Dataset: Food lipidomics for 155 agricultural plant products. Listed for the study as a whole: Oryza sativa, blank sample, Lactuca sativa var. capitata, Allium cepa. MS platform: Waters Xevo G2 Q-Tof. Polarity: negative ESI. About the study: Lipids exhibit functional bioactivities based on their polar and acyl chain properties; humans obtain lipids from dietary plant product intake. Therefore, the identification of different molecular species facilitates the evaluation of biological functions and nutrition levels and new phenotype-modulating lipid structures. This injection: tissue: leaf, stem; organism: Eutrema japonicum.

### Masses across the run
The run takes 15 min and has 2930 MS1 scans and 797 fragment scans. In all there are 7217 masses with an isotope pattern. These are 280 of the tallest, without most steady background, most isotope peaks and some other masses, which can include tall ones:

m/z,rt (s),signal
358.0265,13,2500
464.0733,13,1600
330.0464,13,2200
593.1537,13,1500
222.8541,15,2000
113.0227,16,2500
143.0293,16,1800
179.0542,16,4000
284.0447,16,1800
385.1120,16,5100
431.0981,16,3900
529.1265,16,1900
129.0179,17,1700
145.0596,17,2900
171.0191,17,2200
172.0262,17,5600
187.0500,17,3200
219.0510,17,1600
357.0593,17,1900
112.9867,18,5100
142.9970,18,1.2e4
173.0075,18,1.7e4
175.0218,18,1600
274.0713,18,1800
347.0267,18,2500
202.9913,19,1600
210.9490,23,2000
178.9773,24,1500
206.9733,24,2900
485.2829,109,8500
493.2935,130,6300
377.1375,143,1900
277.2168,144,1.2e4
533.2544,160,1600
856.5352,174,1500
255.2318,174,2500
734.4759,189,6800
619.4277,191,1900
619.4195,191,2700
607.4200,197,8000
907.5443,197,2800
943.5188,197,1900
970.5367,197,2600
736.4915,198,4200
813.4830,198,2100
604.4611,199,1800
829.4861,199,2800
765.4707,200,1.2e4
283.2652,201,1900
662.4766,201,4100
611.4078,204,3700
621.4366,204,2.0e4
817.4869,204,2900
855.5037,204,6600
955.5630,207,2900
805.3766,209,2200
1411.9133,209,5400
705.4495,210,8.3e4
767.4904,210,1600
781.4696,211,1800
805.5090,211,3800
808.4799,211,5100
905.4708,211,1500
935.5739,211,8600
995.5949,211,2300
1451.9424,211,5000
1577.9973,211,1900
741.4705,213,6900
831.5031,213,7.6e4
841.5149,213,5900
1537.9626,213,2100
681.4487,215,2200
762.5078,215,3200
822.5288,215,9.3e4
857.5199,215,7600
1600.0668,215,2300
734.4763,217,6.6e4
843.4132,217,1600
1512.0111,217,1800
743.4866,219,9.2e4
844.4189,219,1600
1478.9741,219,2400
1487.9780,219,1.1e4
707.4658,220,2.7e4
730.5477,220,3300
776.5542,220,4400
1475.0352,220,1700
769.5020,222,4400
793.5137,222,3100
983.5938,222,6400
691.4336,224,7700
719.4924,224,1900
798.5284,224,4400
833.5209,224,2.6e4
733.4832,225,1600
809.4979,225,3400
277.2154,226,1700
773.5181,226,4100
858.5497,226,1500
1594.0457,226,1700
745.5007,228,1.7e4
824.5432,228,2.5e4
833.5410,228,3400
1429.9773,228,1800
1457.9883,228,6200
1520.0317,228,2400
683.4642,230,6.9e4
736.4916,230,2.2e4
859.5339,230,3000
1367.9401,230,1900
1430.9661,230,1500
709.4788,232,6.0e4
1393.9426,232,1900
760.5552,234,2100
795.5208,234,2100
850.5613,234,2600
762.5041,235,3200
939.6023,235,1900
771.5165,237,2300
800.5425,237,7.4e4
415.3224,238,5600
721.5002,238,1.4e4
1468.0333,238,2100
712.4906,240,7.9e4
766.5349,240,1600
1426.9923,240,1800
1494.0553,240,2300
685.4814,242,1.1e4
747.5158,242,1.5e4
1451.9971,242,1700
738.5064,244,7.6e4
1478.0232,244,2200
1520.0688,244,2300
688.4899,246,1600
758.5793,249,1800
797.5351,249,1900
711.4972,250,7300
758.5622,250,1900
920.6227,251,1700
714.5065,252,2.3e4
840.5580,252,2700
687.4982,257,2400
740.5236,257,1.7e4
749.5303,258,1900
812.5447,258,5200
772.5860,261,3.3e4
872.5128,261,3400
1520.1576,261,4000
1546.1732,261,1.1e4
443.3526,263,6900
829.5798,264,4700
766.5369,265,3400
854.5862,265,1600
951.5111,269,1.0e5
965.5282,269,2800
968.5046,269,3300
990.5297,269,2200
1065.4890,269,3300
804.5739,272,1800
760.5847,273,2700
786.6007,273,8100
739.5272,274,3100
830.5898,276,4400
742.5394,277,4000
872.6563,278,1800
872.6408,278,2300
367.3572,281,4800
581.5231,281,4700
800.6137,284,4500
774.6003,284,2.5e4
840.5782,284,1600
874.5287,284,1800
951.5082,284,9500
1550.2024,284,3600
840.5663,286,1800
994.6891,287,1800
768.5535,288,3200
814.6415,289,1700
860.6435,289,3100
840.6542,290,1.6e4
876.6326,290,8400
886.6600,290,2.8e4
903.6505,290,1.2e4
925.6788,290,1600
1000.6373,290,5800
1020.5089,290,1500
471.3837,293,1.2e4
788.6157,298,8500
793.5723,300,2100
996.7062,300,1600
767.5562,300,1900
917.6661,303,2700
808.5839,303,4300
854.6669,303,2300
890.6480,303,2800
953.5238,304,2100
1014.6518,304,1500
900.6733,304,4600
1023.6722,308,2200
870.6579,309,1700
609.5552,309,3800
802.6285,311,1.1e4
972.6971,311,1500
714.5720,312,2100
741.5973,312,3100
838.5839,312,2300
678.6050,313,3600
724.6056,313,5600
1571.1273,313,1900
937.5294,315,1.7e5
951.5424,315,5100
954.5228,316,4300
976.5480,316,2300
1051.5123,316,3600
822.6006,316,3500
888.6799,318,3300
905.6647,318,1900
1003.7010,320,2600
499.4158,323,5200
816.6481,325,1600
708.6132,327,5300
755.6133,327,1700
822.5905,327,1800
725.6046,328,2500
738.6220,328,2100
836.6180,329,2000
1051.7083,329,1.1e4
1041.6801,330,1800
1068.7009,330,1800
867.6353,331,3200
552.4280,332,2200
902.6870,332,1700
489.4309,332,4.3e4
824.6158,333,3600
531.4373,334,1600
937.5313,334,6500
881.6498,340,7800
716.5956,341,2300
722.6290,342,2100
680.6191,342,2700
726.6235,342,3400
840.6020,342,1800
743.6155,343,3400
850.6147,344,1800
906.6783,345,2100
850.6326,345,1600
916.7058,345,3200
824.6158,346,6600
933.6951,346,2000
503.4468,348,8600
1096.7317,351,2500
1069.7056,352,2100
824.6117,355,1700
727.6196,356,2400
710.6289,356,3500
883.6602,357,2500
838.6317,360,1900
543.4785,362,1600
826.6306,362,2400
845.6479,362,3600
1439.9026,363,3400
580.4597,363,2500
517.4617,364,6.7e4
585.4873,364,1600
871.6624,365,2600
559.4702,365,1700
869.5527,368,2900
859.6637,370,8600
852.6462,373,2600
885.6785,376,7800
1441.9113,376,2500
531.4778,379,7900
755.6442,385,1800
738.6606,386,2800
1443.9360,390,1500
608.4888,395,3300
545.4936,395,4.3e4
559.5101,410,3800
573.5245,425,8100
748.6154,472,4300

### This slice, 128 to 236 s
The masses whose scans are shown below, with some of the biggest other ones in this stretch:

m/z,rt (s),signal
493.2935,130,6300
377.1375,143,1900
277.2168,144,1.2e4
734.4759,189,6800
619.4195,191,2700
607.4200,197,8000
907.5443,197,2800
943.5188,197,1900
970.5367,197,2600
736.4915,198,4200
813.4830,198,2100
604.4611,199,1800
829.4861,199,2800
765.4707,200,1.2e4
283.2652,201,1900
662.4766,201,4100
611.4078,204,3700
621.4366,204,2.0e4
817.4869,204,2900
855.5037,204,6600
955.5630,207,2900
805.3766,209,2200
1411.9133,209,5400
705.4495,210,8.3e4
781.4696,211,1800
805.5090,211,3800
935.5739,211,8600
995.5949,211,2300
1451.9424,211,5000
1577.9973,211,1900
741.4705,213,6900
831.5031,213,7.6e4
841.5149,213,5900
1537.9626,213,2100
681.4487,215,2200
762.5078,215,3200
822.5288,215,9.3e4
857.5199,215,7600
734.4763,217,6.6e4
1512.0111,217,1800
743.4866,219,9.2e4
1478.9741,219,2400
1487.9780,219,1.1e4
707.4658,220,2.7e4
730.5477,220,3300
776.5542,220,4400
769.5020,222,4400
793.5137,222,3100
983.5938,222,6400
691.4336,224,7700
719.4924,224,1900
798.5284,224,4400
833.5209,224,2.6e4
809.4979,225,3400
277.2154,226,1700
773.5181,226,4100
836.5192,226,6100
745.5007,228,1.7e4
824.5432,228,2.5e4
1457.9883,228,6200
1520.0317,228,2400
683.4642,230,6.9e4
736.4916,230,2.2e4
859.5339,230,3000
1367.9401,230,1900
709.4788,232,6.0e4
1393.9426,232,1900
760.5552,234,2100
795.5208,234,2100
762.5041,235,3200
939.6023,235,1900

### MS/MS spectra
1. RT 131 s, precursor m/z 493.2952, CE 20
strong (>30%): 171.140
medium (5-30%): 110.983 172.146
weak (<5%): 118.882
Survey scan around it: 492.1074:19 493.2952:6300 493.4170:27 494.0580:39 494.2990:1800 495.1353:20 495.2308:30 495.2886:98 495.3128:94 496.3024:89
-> [M-H]- of C24H47O8P; best candidate, uncertain: CCCCCCCCCC(=O)OCC(COP(=O)(O)OC)OC(=O)CCCCCCCCC. (p = 0.55). Class: Glycerophospholipids.
Peak assignments: 171.140 C10H19O2-
Candidates for C24H47O8P [M-H]-, with the chance of each: CCCCCCCCCC(=O)OCC(COP(=O)(O)OC)OC(=O)CCCCCCCCC: 0.55; CCCCCCCCCC(=O)OCC(COP(=O)(O)OCC)OC(=O)CCCCCCCC: 0.03; not listed: 0.42

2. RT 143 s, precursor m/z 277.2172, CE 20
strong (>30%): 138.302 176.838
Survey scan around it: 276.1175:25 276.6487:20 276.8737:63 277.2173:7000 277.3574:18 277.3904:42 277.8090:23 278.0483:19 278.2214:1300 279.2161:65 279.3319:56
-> Best ion formula, uncertain: C18H29O2-. A better scan would help confirm this. Some main peaks are unassigned, so the spectrum may be mixed.

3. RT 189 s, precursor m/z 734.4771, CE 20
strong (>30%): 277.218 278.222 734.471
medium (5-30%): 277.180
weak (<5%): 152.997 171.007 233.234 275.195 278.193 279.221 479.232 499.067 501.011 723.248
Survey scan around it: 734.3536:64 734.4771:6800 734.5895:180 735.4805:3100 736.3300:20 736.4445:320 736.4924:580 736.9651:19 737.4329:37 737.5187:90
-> Probably PE 36:6, C41H70NO8P, as [M-H]-. (p = 0.86).
Peak assignments: 277.180 C17H25O3-; 277.218 C18H29O2-; 734.471 C41H69NO8P- precursor

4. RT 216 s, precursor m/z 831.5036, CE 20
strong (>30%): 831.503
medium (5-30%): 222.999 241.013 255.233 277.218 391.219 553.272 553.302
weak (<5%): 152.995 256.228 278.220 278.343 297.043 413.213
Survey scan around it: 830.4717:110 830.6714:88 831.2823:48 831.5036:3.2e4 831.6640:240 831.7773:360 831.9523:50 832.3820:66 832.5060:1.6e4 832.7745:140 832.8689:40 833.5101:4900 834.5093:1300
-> PI 16:0_18:3, C43H77O13P, [M-H]-; phosphatidylinositol by its class-specific fragments.
Peak assignments: 152.995 C3H6O5P-; 255.233 C16H31O2-; 277.218 C18H29O2-; 831.503 C43H76O13P- precursor

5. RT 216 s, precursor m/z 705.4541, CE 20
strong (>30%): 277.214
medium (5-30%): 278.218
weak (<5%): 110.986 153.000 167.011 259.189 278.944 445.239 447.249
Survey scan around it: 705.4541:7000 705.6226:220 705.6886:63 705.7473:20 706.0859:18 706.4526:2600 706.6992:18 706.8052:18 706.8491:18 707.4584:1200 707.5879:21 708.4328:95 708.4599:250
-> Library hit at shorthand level: *OCC(COP(=O)(O)OC)O* with * = 2 chains, 36:6 in total | C40H67O8P | [M-H]-.
Peak assignments: 110.986 CH4O4P-; 167.011 C4H8O5P-

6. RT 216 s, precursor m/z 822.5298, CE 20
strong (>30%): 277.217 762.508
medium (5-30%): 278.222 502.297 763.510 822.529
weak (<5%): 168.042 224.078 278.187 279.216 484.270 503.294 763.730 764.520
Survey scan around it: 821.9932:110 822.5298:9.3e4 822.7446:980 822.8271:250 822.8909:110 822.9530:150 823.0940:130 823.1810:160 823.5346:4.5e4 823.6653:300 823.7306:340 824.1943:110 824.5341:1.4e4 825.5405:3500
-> Level 3: PC 18:3_18:3 | C44H76NO8P | [M+HCOO]-.
Peak assignments: 277.217 C18H29O2-; 502.297 C25H45NO7P-; 762.508 C43H73NO8P- (C2H4O2 lost); 764.520 C43H75NO8P- (C2H2O2 lost); 822.529 C45H77NO10P- precursor

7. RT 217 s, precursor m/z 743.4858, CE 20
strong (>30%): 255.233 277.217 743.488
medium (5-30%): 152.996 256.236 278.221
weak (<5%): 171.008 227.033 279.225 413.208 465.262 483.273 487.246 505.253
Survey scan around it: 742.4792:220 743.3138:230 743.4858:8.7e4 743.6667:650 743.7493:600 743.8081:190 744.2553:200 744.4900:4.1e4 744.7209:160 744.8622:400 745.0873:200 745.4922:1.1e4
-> Level 3: PG 16:0_18:3 | C40H73O10P | [M-H]-.
Peak assignments: 152.996 C3H6O5P-; 255.233 C16H31O2-; 277.217 C18H29O2-; 743.488 C40H72O10P- precursor

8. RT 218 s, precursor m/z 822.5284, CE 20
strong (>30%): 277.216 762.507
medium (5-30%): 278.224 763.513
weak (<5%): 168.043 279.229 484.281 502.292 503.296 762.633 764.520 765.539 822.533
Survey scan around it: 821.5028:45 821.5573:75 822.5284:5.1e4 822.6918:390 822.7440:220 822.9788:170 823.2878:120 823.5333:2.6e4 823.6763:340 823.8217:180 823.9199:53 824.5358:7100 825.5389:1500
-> Fragments are those of a phosphatidylcholine. Mass fits PC 18:3_18:3, C44H76NO8P, as [M+HCOO]-. Chain lengths come from the fragments; sn-positions and double-bond positions are open.
Peak assignments: 277.216 C18H29O2-; 762.507 C43H73NO8P- (C2H4O2 lost); 764.520 C43H75NO8P- (C2H2O2 lost); 822.533 C45H77NO10P- precursor

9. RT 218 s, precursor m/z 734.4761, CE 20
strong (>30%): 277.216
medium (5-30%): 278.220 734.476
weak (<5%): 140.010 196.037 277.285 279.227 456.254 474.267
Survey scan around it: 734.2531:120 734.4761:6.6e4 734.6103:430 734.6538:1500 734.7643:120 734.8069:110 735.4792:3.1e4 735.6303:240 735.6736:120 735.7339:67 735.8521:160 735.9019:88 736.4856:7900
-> Fragments are those of a phosphatidylethanolamine. Mass fits PE 18:3_18:3, C41H70NO8P, as [M-H]-. Chain lengths come from the fragments; sn-positions and double-bond positions are open.
Peak assignments: 277.216 C18H29O2-; 734.476 C41H69NO8P- precursor

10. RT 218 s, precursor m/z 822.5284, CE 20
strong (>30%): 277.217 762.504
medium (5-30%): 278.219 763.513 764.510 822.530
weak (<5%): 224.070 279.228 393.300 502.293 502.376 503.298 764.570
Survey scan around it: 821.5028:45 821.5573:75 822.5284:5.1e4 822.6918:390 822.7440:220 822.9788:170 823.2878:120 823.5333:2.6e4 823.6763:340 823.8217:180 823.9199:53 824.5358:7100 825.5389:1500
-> PC 18:3_18:3, C44H76NO8P, [M+HCOO]-; phosphatidylcholine by its class-specific fragments.
Peak assignments: 277.217 C18H29O2-; 502.293 C25H45NO7P-; 762.504 C43H73NO8P- (C2H4O2 lost); 822.530 C45H77NO10P- precursor

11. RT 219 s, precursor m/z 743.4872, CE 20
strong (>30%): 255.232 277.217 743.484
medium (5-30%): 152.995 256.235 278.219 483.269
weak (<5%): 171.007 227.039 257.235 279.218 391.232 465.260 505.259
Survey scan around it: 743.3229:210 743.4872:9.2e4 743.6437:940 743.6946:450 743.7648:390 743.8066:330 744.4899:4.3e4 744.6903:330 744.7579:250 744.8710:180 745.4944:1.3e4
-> PG 16:0_18:3, C40H73O10P, [M-H]-; phosphatidylglycerol (or its isomer BMP) by its class-specific fragments. Double-bond positions are not determined.
Peak assignments: 152.995 C3H6O5P-; 255.232 C16H31O2-; 277.217 C18H29O2-; 483.269 C22H44O9P-; 743.484 C40H72O10P- precursor

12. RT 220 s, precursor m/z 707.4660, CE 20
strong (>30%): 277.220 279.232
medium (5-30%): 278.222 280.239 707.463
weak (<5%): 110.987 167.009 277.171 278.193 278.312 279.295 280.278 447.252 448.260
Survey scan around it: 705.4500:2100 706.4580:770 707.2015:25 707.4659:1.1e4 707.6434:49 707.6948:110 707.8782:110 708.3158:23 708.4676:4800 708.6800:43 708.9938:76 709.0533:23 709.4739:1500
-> Ion C40H68O8P-, likely [M-H]- of C40H69O8P; structure open.

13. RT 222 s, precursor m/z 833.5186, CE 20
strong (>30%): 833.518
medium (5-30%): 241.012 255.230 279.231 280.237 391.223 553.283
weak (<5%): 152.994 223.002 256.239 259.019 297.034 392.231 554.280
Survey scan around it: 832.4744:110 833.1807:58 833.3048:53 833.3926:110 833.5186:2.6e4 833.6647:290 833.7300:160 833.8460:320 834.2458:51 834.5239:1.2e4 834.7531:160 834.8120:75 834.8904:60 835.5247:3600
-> Fragments are those of a phosphatidylinositol. Mass fits PI 16:0_18:2, C43H79O13P, as [M-H]-.
Peak assignments: 241.012 C6H10O8P-; 279.231 C18H31O2-; 391.223 C19H36O6P-; 833.518 C43H78O13P- precursor

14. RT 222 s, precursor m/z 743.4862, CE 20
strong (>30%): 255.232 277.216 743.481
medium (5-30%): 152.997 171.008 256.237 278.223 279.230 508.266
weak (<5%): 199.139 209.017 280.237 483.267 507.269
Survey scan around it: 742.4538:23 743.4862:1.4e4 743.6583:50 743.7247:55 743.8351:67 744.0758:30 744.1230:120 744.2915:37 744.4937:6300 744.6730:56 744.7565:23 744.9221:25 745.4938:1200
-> PG 16:0_18:3, C40H73O10P, [M-H]-; phosphatidylglycerol (or its isomer BMP) by its class-specific fragments.
Peak assignments: 152.997 C3H6O5P-; 255.232 C16H31O2-; 277.216 C18H29O2-; 743.481 C40H72O10P- precursor

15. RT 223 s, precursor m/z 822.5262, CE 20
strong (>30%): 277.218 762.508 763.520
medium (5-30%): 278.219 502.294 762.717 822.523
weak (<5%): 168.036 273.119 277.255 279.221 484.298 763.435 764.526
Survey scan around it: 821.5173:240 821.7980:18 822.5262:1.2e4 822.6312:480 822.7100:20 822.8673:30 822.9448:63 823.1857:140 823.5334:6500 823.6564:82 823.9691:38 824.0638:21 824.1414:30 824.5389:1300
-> Level 3: PC 18:3_18:3 | C44H76NO8P | [M+HCOO]-.
Peak assignments: 277.218 C18H29O2-; 502.294 C25H45NO7P-; 762.508 C43H73NO8P- (C2H4O2 lost); 822.523 C45H77NO10P- precursor

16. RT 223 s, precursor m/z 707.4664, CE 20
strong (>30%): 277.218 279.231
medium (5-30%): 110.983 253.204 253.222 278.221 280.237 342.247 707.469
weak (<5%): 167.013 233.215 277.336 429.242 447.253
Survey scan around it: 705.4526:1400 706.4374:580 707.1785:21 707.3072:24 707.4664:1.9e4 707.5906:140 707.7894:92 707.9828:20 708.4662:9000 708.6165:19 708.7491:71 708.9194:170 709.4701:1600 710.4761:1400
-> Ion C40H68O8P-, likely [M-H]- of C40H69O8P; structure open. (p = 0.98). Class: Glycerophospholipids.
Peak assignments: 277.218 C18H29O2-; 279.231 C18H31O2-; 429.242 C22H38O6P-; 447.253 C22H40O7P-; 707.469 C40H68O8P- precursor
Candidates for C40H69O8P [M-H]-, with the chance of each: CCCCCC=CCC=CCC=CCCCCC(=O)OCC(COP(=O)(O)OC)OC(=O)CCCCCCCC=CCC=CCCCCC (in silico): 0.16; not listed: 0.84

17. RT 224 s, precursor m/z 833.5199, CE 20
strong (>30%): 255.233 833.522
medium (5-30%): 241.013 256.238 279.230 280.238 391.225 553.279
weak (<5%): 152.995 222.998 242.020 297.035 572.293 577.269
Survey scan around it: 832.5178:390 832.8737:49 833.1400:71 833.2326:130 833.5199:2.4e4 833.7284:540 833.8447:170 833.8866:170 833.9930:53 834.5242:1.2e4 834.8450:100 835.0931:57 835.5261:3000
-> Level 3: PI 16:0_18:2 | C43H79O13P | [M-H]-. Chain lengths come from the fragments; sn-positions and double-bond positions are open.
Peak assignments: 152.995 C3H6O5P-; 255.233 C16H31O2-; 553.279 C25H46O11P-; 833.522 C43H78O13P- precursor

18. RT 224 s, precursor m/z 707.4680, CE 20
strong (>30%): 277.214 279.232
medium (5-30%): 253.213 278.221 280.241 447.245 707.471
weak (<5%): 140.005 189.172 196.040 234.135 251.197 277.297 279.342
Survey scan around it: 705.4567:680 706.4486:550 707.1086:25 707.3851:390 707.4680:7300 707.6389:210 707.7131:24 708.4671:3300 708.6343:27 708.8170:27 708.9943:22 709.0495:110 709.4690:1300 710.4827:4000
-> Lipid *OCC(COP(=O)(O)OC)O* with * = 2 chains, 36:5 in total (C40H69O8P, [M-H]-), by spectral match.
Peak assignments: 279.232 C18H31O2-; 707.471 C40H68O8P- precursor

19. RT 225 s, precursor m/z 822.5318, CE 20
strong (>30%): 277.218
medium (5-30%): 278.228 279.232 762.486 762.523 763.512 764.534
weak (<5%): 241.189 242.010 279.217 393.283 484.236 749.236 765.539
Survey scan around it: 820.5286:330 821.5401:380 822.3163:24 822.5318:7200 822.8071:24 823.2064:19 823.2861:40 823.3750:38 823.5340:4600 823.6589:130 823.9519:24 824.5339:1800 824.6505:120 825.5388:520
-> Tentatively the lipid PC 36:6 (C44H76NO8P, [M+HCOO]-). A better scan would help confirm this. (p = 0.57).
Peak assignments: 277.218 C18H29O2-

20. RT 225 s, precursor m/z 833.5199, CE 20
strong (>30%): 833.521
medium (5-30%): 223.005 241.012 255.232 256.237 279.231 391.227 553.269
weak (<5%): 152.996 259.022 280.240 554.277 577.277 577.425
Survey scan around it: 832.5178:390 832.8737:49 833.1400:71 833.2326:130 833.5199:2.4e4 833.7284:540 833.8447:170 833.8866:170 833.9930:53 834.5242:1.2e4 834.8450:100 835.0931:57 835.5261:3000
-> The fragments point to phosphatidylinositol: PI 16:0_18:2, C43H79O13P, [M-H]-.
Peak assignments: 152.996 C3H6O5P-; 241.012 C6H10O8P-; 255.232 C16H31O2-; 259.022 C6H12O9P-; 279.231 C18H31O2-; 577.277 C27H46O11P-; 577.425 C31H62O7P-; 833.521 C43H78O13P- precursor

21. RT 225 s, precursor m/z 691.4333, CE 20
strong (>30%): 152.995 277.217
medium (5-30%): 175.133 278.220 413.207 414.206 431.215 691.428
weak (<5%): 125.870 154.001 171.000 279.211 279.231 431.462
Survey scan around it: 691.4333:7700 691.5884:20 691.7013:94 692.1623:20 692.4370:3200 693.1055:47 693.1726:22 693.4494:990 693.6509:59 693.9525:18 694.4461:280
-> Fragments are those of a phosphatidic acid. Mass fits PA 18:3_18:3, C39H65O8P, as [M-H]-.
Peak assignments: 152.995 C3H6O5P-; 175.133 C9H19O3-; 277.217 C18H29O2-; 279.231 C18H31O2-; 413.207 C21H34O6P-; 691.428 C39H64O8P- precursor

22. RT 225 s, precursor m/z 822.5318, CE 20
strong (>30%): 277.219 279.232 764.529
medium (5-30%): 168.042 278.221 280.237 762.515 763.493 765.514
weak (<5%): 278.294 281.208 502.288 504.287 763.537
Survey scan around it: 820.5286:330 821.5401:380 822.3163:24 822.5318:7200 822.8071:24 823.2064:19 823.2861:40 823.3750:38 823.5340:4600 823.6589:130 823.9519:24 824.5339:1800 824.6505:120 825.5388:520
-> phosphatidylcholine; PC 18:3_18:3; C44H76NO8P; [M+HCOO]-. Chain lengths come from the fragments; sn-positions and double-bond positions are open.
Peak assignments: 168.042 C4H11NO4P-; 277.219 C18H29O2-; 279.232 C18H31O2-; 504.287 C28H43NO5P-; 763.493 C43H72O9P- (C2H5NO lost)

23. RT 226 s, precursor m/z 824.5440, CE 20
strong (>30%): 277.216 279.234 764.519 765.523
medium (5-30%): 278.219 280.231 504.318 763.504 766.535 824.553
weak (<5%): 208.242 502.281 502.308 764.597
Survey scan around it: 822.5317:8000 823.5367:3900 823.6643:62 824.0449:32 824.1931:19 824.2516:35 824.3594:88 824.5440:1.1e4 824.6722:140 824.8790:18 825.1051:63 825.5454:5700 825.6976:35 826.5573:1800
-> The fragments point to phosphatidylcholine: PC 18:2_18:3, C44H78NO8P, [M+HCOO]-. Chain lengths come from the fragments; sn-positions and double-bond positions are open.
Peak assignments: 277.216 C18H29O2-; 279.234 C18H31O2-; 502.308 C29H45NO4P-; 764.519 C43H75NO8P- (C2H4O2 lost); 766.535 C43H77NO8P- (C2H2O2 lost); 824.553 C45H79NO10P- precursor

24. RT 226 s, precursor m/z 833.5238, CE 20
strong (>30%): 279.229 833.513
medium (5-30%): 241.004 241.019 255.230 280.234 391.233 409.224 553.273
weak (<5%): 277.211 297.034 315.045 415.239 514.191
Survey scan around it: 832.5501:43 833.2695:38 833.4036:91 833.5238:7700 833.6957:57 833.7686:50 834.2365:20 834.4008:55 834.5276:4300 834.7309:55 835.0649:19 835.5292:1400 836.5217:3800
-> Best ion formula, uncertain: C43H78O13P-.

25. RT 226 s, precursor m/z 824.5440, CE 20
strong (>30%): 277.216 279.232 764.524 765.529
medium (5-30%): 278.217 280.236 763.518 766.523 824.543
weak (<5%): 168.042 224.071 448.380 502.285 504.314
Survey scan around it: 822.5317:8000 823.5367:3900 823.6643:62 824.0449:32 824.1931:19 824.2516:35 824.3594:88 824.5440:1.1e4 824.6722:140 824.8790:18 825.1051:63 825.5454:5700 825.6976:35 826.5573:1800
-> PC 18:2_18:3, C44H78NO8P, [M+HCOO]-; phosphatidylcholine by its class-specific fragments. Chain lengths come from the fragments; sn-positions and double-bond positions are open.
Peak assignments: 277.216 C18H29O2-; 279.232 C18H31O2-; 764.524 C43H75NO8P- (C2H4O2 lost); 824.543 C45H79NO10P- precursor

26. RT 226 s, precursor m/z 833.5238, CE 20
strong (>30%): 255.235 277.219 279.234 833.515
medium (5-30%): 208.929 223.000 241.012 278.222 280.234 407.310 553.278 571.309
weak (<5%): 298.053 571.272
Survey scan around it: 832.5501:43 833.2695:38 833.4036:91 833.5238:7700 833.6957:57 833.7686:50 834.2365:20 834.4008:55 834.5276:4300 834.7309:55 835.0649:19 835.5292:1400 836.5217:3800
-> Ion C43H78O13P-, likely [M-H]- of C43H79O13P; structure open. (p = 0.91). Class: Glycerophospholipids. A better scan would help confirm this.
Peak assignments: 223.000 C6H8O7P-; 255.235 C16H31O2-; 277.219 C18H29O2-; 279.234 C18H31O2-; 553.278 C25H46O11P-; 833.515 C43H78O13P- precursor

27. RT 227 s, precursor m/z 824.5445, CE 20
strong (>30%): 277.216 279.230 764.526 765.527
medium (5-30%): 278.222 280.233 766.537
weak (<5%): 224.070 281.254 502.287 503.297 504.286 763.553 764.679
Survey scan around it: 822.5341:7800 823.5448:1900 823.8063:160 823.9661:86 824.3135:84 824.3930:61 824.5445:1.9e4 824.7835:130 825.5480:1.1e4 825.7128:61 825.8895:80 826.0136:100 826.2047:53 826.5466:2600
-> Ion C45H79NO10P-, likely [M+HCOO]- of C44H78NO8P; structure open. (p = 1.00). Class: Glycerophospholipids.
Peak assignments: 277.216 C18H29O2-; 764.526 C43H75NO8P- (C2H4O2 lost); 766.537 C43H77NO8P- (C2H2O2 lost)

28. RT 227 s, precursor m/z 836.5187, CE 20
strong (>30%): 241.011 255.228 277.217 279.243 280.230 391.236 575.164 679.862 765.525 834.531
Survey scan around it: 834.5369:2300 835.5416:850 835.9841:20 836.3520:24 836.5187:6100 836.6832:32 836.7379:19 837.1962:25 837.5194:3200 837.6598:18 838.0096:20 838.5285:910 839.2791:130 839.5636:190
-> Best ion formula, uncertain: C43H80ClNO10P-. This ion alone may not settle the call.

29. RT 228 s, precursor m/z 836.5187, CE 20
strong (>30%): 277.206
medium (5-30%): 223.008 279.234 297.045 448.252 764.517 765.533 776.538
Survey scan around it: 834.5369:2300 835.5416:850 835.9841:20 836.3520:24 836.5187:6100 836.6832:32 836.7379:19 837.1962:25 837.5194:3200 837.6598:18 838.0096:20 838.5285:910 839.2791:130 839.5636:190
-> Best ion formula, uncertain: C43H80ClNO10P-. This ion alone may not settle the call. (p = 0.65).
Peak assignments: 279.234 C18H31O2-

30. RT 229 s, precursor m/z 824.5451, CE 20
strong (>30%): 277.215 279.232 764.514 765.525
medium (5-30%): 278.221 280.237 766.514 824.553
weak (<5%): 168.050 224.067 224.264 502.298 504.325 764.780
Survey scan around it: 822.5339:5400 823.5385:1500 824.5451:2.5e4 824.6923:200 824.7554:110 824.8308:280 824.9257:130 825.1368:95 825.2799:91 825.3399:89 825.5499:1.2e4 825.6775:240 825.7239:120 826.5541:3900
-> Ion C45H79NO10P-, likely [M+HCOO]- of C44H78NO8P; structure open. (p = 0.99). Class: Glycerophospholipids.
Peak assignments: 277.215 C18H29O2-; 279.232 C18H31O2-; 504.325 C29H47NO4P-; 824.553 C45H79NO10P- precursor

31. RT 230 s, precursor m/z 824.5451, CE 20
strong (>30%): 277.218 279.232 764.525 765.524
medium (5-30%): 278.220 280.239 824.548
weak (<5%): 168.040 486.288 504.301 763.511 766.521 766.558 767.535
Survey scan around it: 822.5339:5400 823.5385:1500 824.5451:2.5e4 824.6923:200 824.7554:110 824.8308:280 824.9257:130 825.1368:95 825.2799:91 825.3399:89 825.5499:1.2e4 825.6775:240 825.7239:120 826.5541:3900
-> phosphatidylcholine; PC 18:2_18:3; C44H78NO8P; [M+HCOO]-.
Peak assignments: 277.218 C18H29O2-; 279.232 C18H31O2-; 764.525 C43H75NO8P- (C2H4O2 lost); 824.548 C45H79NO10P- precursor

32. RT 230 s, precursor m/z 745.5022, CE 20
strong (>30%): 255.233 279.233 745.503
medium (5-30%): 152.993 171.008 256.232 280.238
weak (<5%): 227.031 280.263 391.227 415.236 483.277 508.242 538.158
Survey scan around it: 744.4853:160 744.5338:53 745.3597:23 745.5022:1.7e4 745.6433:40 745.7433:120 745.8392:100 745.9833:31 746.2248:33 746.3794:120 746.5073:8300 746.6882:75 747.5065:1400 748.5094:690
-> Ion C40H74O10P-, likely [M-H]- of C40H75O10P; structure open. (p = 1.00). Class: Glycerophospholipids.
Peak assignments: 255.233 C16H31O2-; 279.233 C18H31O2-; 745.503 C40H74O10P- precursor

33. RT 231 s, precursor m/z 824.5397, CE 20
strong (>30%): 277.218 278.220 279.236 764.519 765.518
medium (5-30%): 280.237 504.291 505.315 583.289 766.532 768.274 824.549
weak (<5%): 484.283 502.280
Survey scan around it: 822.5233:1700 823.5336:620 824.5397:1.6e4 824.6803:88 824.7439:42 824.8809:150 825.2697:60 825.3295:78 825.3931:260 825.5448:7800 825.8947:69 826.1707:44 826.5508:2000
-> Ion C45H79NO10P-, likely [M+HCOO]- of C44H78NO8P; structure open. (p = 0.99). Class: Glycerophospholipids.
Peak assignments: 277.218 C18H29O2-; 764.519 C43H75NO8P- (C2H4O2 lost); 824.549 C45H79NO10P- precursor

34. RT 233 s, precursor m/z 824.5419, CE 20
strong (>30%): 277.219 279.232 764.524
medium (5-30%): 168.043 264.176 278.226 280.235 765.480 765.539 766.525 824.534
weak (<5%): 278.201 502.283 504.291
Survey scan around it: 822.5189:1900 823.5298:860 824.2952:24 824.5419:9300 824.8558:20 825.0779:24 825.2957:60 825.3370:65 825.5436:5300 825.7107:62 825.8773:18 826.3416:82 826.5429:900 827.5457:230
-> phosphatidylcholine; PC 18:2_18:3; C44H78NO8P; [M+HCOO]-.
Peak assignments: 168.043 C4H11NO4P-; 264.176 C19H22N-; 277.219 C18H29O2-; 279.232 C18H31O2-; 764.524 C43H75NO8P- (C2H4O2 lost)

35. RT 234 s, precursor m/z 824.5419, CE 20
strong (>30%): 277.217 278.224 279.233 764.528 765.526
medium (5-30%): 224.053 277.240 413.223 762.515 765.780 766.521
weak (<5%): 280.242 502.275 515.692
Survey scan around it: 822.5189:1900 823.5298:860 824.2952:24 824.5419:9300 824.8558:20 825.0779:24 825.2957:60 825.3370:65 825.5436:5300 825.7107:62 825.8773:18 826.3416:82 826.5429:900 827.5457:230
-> The fragments point to phosphatidylcholine: PC 18:2_18:3, C44H78NO8P, [M+HCOO]-. Chain lengths come from the fragments; sn-positions and double-bond positions are open.
Peak assignments: 277.217 C18H29O2-; 277.240 C15H33O4-; 279.233 C18H31O2-; 413.223 C25H34O3P-; 502.275 C21H45NO10P-

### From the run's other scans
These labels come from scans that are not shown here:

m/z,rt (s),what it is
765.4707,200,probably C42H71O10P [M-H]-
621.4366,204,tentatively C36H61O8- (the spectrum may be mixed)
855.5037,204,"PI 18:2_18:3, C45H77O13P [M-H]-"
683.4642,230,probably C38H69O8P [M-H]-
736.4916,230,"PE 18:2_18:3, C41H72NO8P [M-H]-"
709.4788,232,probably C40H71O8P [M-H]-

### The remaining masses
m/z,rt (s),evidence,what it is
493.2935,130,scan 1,"tentatively CCCCCCCCCC(=O)OCC(COP(=O)(O)OC)OC(=O)CCCCCCCCC, C24H47O8P [M-H]-"
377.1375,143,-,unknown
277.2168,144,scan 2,tentatively C18H29O2- (the spectrum may be mixed)
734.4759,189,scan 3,"likely PE 36:6, C41H70NO8P [M-H]-"
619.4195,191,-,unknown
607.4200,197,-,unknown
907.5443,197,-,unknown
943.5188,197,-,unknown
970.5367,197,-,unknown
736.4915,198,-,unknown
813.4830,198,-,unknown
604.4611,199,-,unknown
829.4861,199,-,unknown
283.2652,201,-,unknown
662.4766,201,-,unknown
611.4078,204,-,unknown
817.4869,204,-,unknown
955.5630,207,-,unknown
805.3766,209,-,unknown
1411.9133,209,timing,probably [2M-H]- of the molecule that gives 705.4495 (C40H67O8P)
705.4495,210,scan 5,probably C40H67O8P [M-H]-
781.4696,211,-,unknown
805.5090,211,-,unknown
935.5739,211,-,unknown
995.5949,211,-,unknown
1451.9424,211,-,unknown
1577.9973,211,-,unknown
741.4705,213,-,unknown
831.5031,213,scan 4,"PI 16:0_18:3, C43H77O13P [M-H]-"
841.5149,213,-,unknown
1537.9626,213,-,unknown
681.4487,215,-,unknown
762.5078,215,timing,probably an in-source fragment of the molecule that gives 822.5288 (PC 18:3_18:3)
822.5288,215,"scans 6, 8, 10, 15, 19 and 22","PC 18:3_18:3, C44H76NO8P [M+HCOO]-"
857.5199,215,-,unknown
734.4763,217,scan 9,"PE 18:3_18:3, C41H70NO8P [M-H]-"
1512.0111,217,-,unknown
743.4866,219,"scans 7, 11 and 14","PG 16:0_18:3 or its isomer BMP, C40H73O10P [M-H]-"
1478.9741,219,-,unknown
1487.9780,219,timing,probably [2M-H]- of the molecule that gives 743.4866 (PG 16:0_18:3 or its isomer BMP)
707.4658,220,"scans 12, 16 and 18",probably C40H69O8P [M-H]-
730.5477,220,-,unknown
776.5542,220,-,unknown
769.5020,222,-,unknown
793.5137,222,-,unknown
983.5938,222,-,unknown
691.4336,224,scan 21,"PA 18:3_18:3, C39H65O8P [M-H]-"
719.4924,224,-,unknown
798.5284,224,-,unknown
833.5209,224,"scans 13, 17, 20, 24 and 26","PI 16:0_18:2, C43H79O13P [M-H]-"
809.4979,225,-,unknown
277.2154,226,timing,probably an in-source fragment of the molecule that gives 824.5432 (PC 18:2_18:3)
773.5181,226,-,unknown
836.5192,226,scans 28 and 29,tentatively C43H80ClNO10P-
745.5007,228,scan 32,probably C40H75O10P [M-H]-
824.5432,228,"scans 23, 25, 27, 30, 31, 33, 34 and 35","PC 18:2_18:3, C44H78NO8P [M+HCOO]-"
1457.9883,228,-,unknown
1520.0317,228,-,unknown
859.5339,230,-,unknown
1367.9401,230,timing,probably [2M-H]- of the molecule that gives 683.4642 (C38H69O8P)
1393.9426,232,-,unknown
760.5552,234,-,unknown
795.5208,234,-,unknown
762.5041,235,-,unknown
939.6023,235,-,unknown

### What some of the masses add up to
- At 210 s, 2 masses probably come from one molecule, C40H67O8P: 705.4495 [M-H]- and 1411.9133 [2M-H]-.
- At 215 s, 2 masses probably come from one molecule, PC 18:3_18:3 (C44H76NO8P): 822.5288 [M+HCOO]- and 762.5078 fragment.
- At 219 s, 2 masses probably come from one molecule, PG 16:0_18:3 or its isomer BMP (C40H73O10P): 743.4866 [M-H]- and 1487.9780 [2M-H]-.
- At 228 s, 2 masses probably come from one molecule, PC 18:2_18:3 (C44H78NO8P): 824.5432 [M+HCOO]- and 277.2154 fragment.
- At 230 s, 2 masses probably come from one molecule, C38H69O8P: 683.4642 [M-H]- and 1367.9401 [2M-H]-.